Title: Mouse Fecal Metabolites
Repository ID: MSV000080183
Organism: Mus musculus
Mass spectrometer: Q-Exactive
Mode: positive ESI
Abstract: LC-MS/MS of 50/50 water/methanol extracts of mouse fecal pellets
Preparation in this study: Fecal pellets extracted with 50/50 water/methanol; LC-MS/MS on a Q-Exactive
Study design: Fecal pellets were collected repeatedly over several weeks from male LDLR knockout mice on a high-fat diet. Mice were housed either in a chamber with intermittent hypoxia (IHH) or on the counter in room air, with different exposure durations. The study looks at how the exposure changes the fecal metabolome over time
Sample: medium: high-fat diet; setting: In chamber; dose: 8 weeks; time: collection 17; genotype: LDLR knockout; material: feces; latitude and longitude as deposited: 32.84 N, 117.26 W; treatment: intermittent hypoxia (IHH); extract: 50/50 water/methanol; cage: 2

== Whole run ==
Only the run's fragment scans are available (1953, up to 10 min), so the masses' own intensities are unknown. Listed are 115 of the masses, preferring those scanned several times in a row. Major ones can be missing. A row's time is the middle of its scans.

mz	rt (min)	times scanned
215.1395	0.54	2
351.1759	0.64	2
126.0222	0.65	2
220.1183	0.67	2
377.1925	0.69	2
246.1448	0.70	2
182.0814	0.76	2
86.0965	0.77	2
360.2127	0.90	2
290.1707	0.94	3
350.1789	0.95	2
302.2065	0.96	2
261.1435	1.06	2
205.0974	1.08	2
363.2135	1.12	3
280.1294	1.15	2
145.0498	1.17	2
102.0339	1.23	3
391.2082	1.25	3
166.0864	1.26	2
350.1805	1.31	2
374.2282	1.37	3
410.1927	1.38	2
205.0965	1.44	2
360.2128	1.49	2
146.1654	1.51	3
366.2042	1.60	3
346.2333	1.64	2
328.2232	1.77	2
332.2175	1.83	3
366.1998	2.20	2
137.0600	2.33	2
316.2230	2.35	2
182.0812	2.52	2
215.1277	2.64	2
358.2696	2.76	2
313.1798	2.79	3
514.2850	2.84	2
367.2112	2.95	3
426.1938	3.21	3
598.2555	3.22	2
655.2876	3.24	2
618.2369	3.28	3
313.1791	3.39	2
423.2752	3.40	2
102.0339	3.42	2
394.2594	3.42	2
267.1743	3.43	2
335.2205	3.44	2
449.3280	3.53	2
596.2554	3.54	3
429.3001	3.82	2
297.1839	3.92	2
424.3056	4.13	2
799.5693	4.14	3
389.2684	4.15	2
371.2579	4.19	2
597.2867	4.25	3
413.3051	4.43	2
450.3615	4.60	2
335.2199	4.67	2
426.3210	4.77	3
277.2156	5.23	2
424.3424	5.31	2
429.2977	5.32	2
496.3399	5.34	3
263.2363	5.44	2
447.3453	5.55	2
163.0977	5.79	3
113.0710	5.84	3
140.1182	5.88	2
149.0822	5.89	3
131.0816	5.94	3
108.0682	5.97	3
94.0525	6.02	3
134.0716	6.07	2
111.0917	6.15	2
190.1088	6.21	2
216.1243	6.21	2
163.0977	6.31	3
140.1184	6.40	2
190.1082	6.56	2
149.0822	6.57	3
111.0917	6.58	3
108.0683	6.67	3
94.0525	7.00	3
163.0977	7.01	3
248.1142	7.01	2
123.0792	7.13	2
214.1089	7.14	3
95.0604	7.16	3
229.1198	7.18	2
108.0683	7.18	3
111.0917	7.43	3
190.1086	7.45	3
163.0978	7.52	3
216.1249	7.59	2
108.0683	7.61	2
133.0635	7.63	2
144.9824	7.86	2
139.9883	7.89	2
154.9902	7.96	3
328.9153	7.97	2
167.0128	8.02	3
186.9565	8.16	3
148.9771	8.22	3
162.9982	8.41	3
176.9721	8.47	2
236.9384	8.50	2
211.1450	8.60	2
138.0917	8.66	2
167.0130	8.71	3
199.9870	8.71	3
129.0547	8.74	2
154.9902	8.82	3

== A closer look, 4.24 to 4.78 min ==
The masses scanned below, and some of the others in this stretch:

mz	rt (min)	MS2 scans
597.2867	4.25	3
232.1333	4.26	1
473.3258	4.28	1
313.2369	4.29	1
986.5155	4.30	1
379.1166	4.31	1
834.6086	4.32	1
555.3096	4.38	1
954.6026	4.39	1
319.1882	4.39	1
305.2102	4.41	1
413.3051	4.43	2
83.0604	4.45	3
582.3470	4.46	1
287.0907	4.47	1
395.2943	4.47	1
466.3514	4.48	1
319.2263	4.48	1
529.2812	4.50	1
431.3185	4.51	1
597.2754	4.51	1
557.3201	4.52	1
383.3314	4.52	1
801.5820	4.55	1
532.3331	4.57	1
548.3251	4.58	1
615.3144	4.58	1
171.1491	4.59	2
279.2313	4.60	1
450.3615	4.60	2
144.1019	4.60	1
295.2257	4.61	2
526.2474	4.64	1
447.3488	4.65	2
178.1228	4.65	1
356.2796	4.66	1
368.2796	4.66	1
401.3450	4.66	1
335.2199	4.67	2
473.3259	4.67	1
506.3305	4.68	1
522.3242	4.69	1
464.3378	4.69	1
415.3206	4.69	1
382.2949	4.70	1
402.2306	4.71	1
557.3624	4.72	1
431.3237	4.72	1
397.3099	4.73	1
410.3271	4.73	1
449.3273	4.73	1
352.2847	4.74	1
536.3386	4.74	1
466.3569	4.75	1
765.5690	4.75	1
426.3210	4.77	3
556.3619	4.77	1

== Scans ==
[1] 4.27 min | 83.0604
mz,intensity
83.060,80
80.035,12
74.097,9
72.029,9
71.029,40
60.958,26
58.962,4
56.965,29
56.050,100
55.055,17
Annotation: [M+H]+ of C4H6N2; best candidate, uncertain: Fomepizole, Cc1cn[nH]c1.

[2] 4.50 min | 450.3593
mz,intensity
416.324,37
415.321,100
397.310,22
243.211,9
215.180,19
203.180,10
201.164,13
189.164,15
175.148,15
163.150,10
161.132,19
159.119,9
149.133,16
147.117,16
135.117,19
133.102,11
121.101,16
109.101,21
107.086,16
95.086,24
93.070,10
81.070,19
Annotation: C27H48NO4+; most likely C27H44O4 as [M+NH4]+. No structure assigned. Confidence 0.80. Class: Steroids and steroid derivatives.
Fragment ions:
  m/z 415.321 C27H43O3+ (H2O + NH3 lost)
  m/z 397.310 C27H41O2+ (2 H2O + NH3 lost)
  m/z 243.211 C18H27+
  m/z 215.180 C16H23+
  m/z 203.180 C15H23+
  m/z 201.164 C15H21+
  m/z 189.164 C14H21+
  m/z 175.148 C13H19+
  m/z 161.132 C12H17+
  m/z 149.133 C11H17+
  m/z 147.117 C11H15+
  m/z 135.117 C10H15+
  m/z 133.102 C10H13+
  m/z 121.101 C9H13+
  m/z 109.101 C8H13+
  m/z 107.086 C8H11+
  m/z 95.086 C7H11+
  m/z 93.070 C7H9+
  m/z 81.070 C6H9+

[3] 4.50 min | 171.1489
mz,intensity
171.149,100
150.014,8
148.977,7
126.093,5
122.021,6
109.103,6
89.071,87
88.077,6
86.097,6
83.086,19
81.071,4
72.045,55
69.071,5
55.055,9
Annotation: C9H19N2O+; most likely C9H18N2O as [M+H]+. No structure assigned. Confidence 0.84.
Ranked candidates for C9H18N2O [M+H]+:
  3-Cyclohexyl-1,1-dimethylurea, CN(C)C(=O)NC1CCCCC1 26%
  something else 74%
Fragment ions:
  m/z 171.149 C9H19N2O+ (precursor)
  m/z 89.071 C3H9N2O+ (C6H10 lost)
  m/z 88.077 C4H10NO+ (C5H9N lost)
  m/z 86.097 C5H12N+ (C4H7NO lost)
  m/z 83.086 C6H11+ (C3H8N2O lost)
  m/z 81.071 C6H9+ (C3H10N2O lost)
  m/z 72.045 C3H6NO+ (C6H13N lost)
  m/z 69.071 C5H9+ (C4H10N2O lost)
  m/z 55.055 C4H7+ (C5H12N2O lost)

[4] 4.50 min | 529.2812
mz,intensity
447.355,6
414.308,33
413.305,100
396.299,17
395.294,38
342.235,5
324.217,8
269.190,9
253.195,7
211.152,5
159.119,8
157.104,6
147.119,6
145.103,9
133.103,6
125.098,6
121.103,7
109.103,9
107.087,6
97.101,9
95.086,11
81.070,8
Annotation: Composition C27H45O8S+; not identified further. Another ion of the same compound would help confirm this.

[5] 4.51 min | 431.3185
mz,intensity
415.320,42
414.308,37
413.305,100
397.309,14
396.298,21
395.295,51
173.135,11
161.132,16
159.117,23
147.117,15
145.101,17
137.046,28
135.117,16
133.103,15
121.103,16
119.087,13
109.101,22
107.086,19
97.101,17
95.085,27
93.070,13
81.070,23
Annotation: Tentative composition C27H43O4+. This scan alone may not settle the call. Confidence 0.68.
Fragment ions:
  m/z 413.305 C27H41O3+ (H2O lost)
  m/z 395.295 C27H39O2+ (2 H2O lost)
  m/z 161.132 C12H17+
  m/z 159.117 C12H15+
  m/z 147.117 C11H15+
  m/z 145.101 C11H13+
  m/z 135.117 C10H15+
  m/z 109.101 C8H13+
  m/z 107.086 C8H11+
  m/z 97.101 C7H13+
  m/z 95.085 C7H11+
  m/z 93.070 C7H9+
  m/z 81.070 C6H9+

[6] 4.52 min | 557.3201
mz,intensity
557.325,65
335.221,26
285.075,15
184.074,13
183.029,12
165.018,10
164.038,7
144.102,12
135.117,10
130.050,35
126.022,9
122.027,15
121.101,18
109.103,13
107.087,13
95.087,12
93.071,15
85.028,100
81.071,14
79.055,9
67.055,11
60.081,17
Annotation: Small ions: 135.117 C10H15+, 130.050 C5H8NO3+, 121.101 C9H13+, 107.087 C8H11+, 95.087 C7H11+, 93.071 C7H9+, 85.028 C4H5O2+, 81.071 C6H9+, 79.055 C6H7+, 67.055 C5H7+, 60.081 C3H10N+. Often a marker: 85.028 (the acylcarnitine marker); isomers are possible.

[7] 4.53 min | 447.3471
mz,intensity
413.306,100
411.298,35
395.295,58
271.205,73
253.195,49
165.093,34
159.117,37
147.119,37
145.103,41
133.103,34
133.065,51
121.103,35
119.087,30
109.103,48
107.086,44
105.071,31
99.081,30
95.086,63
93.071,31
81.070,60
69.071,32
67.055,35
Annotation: Composition C28H47O4+; not identified further. This scan alone may not settle the call. Confidence 0.93.
Fragment ions:
  m/z 413.306 C27H41O3+
  m/z 395.295 C27H39O2+
  m/z 271.205 C19H27O+ (C9H20O3 lost)
  m/z 159.117 C12H15+
  m/z 133.065 C9H9O+
  m/z 107.086 C8H11+
  m/z 105.071 C8H9+
  m/z 99.081 C6H11O+
  m/z 95.086 C7H11+
  m/z 93.071 C7H9+
  m/z 81.070 C6H9+
  m/z 69.071 C5H9+
  m/z 67.055 C5H7+

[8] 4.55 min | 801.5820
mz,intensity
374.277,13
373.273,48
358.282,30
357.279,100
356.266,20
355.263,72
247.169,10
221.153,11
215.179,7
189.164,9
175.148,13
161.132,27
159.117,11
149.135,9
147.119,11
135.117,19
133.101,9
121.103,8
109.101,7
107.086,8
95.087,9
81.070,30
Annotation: Small ions: 161.132 C12H17+, 159.117 C12H15+, 135.117 C10H15+, 133.101 C10H13+, 109.101 C8H13+, 107.086 C8H11+, 95.087 C7H11+, 81.070 C6H9+.

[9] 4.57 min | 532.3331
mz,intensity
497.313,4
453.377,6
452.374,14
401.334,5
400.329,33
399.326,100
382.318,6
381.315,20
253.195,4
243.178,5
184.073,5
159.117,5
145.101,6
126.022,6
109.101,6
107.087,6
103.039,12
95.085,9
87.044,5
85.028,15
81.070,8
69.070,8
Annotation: Small ions: 145.101 C11H13+, 109.101 C8H13+, 107.087 C8H11+, 103.039 C4H7O3+, 95.085 C7H11+, 87.044 C4H7O2+, 85.028 C4H5O2+, 81.070 C6H9+, 69.070 C5H9+.

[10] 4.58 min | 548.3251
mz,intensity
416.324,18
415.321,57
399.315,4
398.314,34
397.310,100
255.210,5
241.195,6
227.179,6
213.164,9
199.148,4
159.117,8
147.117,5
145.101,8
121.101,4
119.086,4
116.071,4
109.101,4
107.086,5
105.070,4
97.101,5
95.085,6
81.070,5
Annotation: C27H50NO8S+; most likely C27H46O8S as [M+NH4]+. No structure assigned.

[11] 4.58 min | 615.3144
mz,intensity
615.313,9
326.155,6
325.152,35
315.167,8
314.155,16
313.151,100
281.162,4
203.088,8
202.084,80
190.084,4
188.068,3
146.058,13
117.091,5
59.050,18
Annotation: [M+Na]+ of C33H44N4O6; best candidate, uncertain: Urobilinogen, CCC1=C(C)C(Cc2[nH]c(Cc3[nH]c(CC4NC(=O)C(C)=C4CC)c(C)c3CCC(=O)O)c(CCC(=O)O)c2C)NC1=O. Confidence 0.55. Class: Tetrapyrroles and derivatives.
Ranked candidates for C33H44N4O6 [M+Na]+:
  Urobilinogen, CCC1=C(C)C(Cc2[nH]c(Cc3[nH]c(CC4NC(=O)C(C)=C4CC)c(C)c3CCC(=O)O)c(CCC(=O)O)c2C)NC1=O 55%
  CCC1=C(C)C(Cc2[nH]c(Cc3[nH]c(CC4NC(=O)C(CC)=C4C)c(C)c3CCC(=O)O)c(CCC(=O)O)c2C)NC1=O 16%
  something else 29%
Fragment ions:
  m/z 615.313 C33H44N4NaO6+ (precursor)
  m/z 202.084 C10H13NNaO2+
  m/z 146.058 C7H9NNaO+
  m/z 117.091 C6H13O2+
  m/z 59.050 C3H7O+

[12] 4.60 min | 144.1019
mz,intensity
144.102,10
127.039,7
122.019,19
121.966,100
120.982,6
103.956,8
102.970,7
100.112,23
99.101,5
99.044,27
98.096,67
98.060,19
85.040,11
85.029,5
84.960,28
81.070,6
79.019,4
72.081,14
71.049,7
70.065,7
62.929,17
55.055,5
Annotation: Composition C7H14NO2+; not identified further. Some main peaks are unassigned, so the spectrum may be mixed.

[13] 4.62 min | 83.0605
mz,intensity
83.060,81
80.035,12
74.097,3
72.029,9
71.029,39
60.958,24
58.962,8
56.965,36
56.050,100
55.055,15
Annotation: Composition C4H7N2+; not identified further. This scan alone may not settle the call.

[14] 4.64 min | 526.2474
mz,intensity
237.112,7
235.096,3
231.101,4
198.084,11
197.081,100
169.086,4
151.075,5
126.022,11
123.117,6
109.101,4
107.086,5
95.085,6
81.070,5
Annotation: Small ions: 123.117 C9H15+, 95.085 C7H11+, 81.070 C6H9+.

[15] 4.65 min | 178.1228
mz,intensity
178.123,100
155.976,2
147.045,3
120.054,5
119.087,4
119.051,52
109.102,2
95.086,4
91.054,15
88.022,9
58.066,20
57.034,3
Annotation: Composition C11H16NO+; not identified further. This scan alone may not settle the call.

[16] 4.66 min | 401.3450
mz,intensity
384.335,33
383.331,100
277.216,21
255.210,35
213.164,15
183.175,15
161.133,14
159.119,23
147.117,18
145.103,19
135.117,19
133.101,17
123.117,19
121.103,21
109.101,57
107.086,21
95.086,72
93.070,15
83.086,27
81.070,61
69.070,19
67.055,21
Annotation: Likely 5beta-cholestane-3alpha,7alpha,12alpha,26-tetrol, CC(CO)CCCC(C)C1CCC2C3C(O)CC4CC(O)CCC4(C)C3CC(O)C12C or a close isomer (C27H48O4, [M+H-2H2O]+). Confidence 0.76. Class: Steroids and steroid derivatives.
Ranked candidates for C27H48O4 [M+H-2H2O]+:
  5beta-cholestane-3alpha,7alpha,12alpha,26-tetrol, CC(CO)CCCC(C)C1CCC2C3C(O)CC4CC(O)CCC4(C)C3CC(O)C12C 24%
  something else 76%
Fragment ions:
  m/z 383.331 C27H43O+ (H2O lost)
  m/z 277.216 C18H29O2+ (C9H16 lost)
  m/z 255.210 C19H27+ (C8H18O2 lost)
  m/z 213.164 C16H21+ (C11H24O2 lost)
  m/z 183.175 C12H23O+
  m/z 161.133 C12H17+
  m/z 147.117 C11H15+
  m/z 135.117 C10H15+
  m/z 133.101 C10H13+
  m/z 123.117 C9H15+
  m/z 109.101 C8H13+
  m/z 107.086 C8H11+
  m/z 95.086 C7H11+
  m/z 93.070 C7H9+
  m/z 83.086 C6H11+
  m/z 81.070 C6H9+
  m/z 69.070 C5H9+
  m/z 67.055 C5H7+

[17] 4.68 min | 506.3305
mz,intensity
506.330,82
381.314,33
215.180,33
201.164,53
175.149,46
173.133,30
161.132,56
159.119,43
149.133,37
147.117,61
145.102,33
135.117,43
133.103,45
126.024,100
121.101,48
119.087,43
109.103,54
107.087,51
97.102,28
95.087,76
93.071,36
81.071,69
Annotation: Composition C29H48NO4S+; not identified further. Confidence 0.98. Class: Steroids and steroid derivatives.
Fragment ions:
  m/z 506.330 C29H48NO4S+ (precursor)
  m/z 381.314 C27H41O+ (C2H7NO3S lost)
  m/z 215.180 C16H23+
  m/z 201.164 C15H21+
  m/z 175.149 C13H19+
  m/z 173.133 C13H17+
  m/z 161.132 C12H17+
  m/z 149.133 C11H17+
  m/z 147.117 C11H15+
  m/z 145.102 C11H13+
  m/z 135.117 C10H15+
  m/z 121.101 C9H13+
  m/z 107.087 C8H11+
  m/z 97.102 C7H13+
  m/z 95.087 C7H11+
  m/z 93.071 C7H9+
  m/z 81.071 C6H9+

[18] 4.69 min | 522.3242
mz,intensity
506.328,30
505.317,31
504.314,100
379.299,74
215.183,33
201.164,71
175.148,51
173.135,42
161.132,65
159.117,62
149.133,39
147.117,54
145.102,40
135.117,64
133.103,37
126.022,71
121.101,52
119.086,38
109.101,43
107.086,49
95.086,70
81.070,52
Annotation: Tentative composition C29H48NO5S+. Confidence 0.89.
Fragment ions:
  m/z 504.314 C29H46NO4S+ (H2O lost)
  m/z 379.299 C27H39O+
  m/z 215.183 C13H27S+
  m/z 201.164 C15H21+
  m/z 175.148 C13H19+
  m/z 173.135 C10H21S+
  m/z 161.132 C12H17+
  m/z 159.117 C12H15+
  m/z 149.133 C11H17+
  m/z 147.117 C11H15+
  m/z 145.102 C11H13+
  m/z 135.117 C10H15+
  m/z 126.022 C2H8NO3S+
  m/z 121.101 C9H13+
  m/z 119.086 C9H11+
  m/z 109.101 C8H13+
  m/z 107.086 C8H11+
  m/z 95.086 C7H11+
  m/z 81.070 C6H9+

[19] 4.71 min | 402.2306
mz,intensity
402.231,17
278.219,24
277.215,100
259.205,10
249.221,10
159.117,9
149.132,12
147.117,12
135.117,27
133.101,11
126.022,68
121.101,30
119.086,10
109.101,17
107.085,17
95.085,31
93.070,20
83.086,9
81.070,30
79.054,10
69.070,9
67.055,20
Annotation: A weak lead: FA 18:3;O amide of taurine, C20H35NO5S, [M+H]+. Confidence 0.62.
Fragment ions:
  m/z 402.231 C20H36NO5S+ (precursor)
  m/z 277.215 C18H29O2+ (C2H7NO3S lost)
  m/z 259.205 C18H27O+
  m/z 249.221 C17H29O+ (C3H7NO4S lost)
  m/z 159.117 C12H15+
  m/z 149.132 C11H17+
  m/z 147.117 C11H15+
  m/z 135.117 C10H15+
  m/z 133.101 C10H13+
  m/z 126.022 C2H8NO3S+
  m/z 121.101 C9H13+
  m/z 119.086 C9H11+
  m/z 109.101 C8H13+
  m/z 107.085 C8H11+
  m/z 95.085 C7H11+
  m/z 93.070 C7H9+
  m/z 83.086 C6H11+
  m/z 81.070 C6H9+
  m/z 79.054 C6H7+
  m/z 69.070 C5H9+
  m/z 67.055 C5H7+

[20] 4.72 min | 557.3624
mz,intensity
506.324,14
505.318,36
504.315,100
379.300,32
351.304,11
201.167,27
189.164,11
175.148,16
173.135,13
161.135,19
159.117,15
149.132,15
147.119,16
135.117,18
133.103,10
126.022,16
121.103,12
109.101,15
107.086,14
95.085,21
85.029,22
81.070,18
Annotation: C29H53N2O6S+; most likely C29H49NO6S as [M+NH4]+. No structure assigned. Confidence 0.81. Class: Steroids and steroid derivatives.
Fragment ions:
  m/z 504.315 C29H46NO4S+ (2 H2O + NH3 lost)
  m/z 351.304 C26H39+
  m/z 201.167 C12H25S+
  m/z 189.164 C14H21+
  m/z 175.148 C13H19+
  m/z 173.135 C10H21S+
  m/z 159.117 C12H15+
  m/z 149.132 C11H17+
  m/z 135.117 C10H15+
  m/z 126.022 C2H8NO3S+
  m/z 109.101 C8H13+
  m/z 107.086 C8H11+
  m/z 95.085 C7H11+
  m/z 85.029 C4H5O2+
  m/z 81.070 C6H9+

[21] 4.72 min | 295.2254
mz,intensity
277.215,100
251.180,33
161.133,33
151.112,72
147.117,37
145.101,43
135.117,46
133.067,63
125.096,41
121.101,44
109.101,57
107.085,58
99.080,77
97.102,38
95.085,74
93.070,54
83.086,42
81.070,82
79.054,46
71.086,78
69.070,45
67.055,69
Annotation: C18H31O3+; most likely C18H30O3 as [M+H]+. No structure assigned. Confidence 0.95. Class: Fatty Acyls.
Fragment ions:
  m/z 277.215 C18H29O2+ (H2O lost)
  m/z 161.133 C12H17+ (C6H14O3 lost)
  m/z 151.112 C10H15O+ (C8H16O2 lost)
  m/z 147.117 C11H15+ (C7H16O3 lost)
  m/z 145.101 C11H13+
  m/z 135.117 C10H15+ (C8H16O3 lost)
  m/z 125.096 C8H13O+ (C10H18O2 lost)
  m/z 121.101 C9H13+ (C9H18O3 lost)
  m/z 109.101 C8H13+ (C10H18O3 lost)
  m/z 107.085 C8H11+ (C10H20O3 lost)
  m/z 99.080 C6H11O+ (C12H20O2 lost)
  m/z 97.102 C7H13+ (C11H18O3 lost)
  m/z 95.085 C7H11+
  m/z 93.070 C7H9+
  m/z 83.086 C6H11+
  m/z 81.070 C6H9+
  m/z 79.054 C6H7+
  m/z 71.086 C5H11+
  m/z 69.070 C5H9+
  m/z 67.055 C5H7+

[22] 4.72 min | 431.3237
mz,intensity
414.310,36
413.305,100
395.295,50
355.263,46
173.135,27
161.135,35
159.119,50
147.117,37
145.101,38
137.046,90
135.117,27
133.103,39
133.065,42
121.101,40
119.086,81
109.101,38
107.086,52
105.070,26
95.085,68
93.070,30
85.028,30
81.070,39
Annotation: Small ions: 147.117 C11H15+, 145.101 C11H13+, 135.117 C10H15+, 121.101 C9H13+, 119.086 C9H11+, 109.101 C8H13+, 107.086 C8H11+, 105.070 C8H9+, 95.085 C7H11+, 93.070 C7H9+, 85.028 C4H5O2+, 81.070 C6H9+.

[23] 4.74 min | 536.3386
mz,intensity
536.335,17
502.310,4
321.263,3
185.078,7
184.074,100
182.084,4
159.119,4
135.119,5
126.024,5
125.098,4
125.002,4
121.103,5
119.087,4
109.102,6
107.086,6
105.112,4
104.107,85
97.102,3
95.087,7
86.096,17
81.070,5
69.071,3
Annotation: A weak lead: LPC 18:2;O, C26H50NO8P, [M+H]+. Confidence 0.90.
Fragment ions:
  m/z 536.335 C26H51NO8P+ (precursor)
  m/z 184.074 C5H15NO4P+
  m/z 109.102 C8H13+
  m/z 107.086 C8H11+
  m/z 104.107 C5H14NO+
  m/z 95.087 C7H11+
  m/z 86.096 C5H12N+
  m/z 81.070 C6H9+

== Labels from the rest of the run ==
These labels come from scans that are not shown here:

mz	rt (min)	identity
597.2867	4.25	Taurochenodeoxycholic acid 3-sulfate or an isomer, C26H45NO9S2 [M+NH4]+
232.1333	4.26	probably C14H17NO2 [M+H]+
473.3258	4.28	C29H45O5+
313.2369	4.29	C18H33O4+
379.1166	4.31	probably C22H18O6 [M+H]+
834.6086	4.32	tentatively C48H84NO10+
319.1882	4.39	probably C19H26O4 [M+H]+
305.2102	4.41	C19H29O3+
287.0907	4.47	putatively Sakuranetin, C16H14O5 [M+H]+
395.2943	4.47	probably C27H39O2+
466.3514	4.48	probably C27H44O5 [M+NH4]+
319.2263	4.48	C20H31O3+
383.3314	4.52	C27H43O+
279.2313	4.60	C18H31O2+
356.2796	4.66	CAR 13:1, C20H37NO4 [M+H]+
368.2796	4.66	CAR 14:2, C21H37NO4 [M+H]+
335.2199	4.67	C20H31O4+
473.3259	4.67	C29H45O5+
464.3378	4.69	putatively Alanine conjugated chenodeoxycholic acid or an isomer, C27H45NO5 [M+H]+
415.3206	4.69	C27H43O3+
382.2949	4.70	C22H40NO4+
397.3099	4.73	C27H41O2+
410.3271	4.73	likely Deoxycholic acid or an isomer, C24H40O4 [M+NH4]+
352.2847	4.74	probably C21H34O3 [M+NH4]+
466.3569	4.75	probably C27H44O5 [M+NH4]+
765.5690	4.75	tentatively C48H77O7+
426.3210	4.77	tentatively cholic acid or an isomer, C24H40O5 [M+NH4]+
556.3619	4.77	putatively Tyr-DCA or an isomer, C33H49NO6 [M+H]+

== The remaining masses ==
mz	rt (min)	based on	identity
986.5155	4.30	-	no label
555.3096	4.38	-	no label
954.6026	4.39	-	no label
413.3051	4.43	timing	probably [M+H-2H2O]+ of the molecule that gives 466.3514 (C27H44O5)
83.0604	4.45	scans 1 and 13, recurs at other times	tentatively Fomepizole, C4H6N2 [M+H]+ (perhaps background, or a peak's tail)
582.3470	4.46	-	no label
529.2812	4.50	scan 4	probably C27H45O8S+
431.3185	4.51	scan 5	tentatively C27H43O4+
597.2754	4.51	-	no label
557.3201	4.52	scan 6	no label
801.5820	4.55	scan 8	no label
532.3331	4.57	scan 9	no label
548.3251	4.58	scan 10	probably C27H46O8S [M+NH4]+
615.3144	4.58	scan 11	tentatively Urobilinogen, C33H44N4O6 [M+Na]+
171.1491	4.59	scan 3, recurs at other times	probably C9H18N2O [M+H]+ (perhaps background, or a peak's tail)
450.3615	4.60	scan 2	probably C27H44O4 [M+NH4]+
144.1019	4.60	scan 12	probably C7H14NO2+ (the spectrum may be mixed)
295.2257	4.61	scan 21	probably C18H30O3 [M+H]+
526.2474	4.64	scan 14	no label
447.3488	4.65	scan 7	probably C28H47O4+
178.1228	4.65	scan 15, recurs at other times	probably C11H16NO+ (perhaps background, or a peak's tail)
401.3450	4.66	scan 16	likely 5beta-cholestane-3alpha,7alpha,12alpha,26-tetrol or an isomer, C27H48O4 [M+H-2H2O]+
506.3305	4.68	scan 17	C29H48NO4S+
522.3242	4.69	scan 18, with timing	probably [M+H-H2O]+ of the molecule that gives 557.3624 (C29H49NO6S)
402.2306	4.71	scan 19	tentatively FA 18:3;O amide of taurine, C20H35NO5S [M+H]+
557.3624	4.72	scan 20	probably C29H49NO6S [M+NH4]+
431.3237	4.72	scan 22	no label
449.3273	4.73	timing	probably [M+H]+ of the molecule that gives 466.3569 (C27H44O5)
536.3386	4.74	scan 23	tentatively LPC 18:2;O, C26H50NO8P [M+H]+

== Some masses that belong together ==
- At 4.48 min, 2 masses probably come from one molecule, C27H44O5: 466.3514 [M+NH4]+ and 413.3051 [M+H-2H2O]+.
- At 4.72 min, 2 masses probably come from one molecule, C29H49NO6S: 557.3624 [M+NH4]+ and 522.3242 [M+H-H2O]+.
- At 4.75 min, 2 masses probably come from one molecule, C27H44O5: 466.3569 [M+NH4]+ and 449.3273 [M+H]+.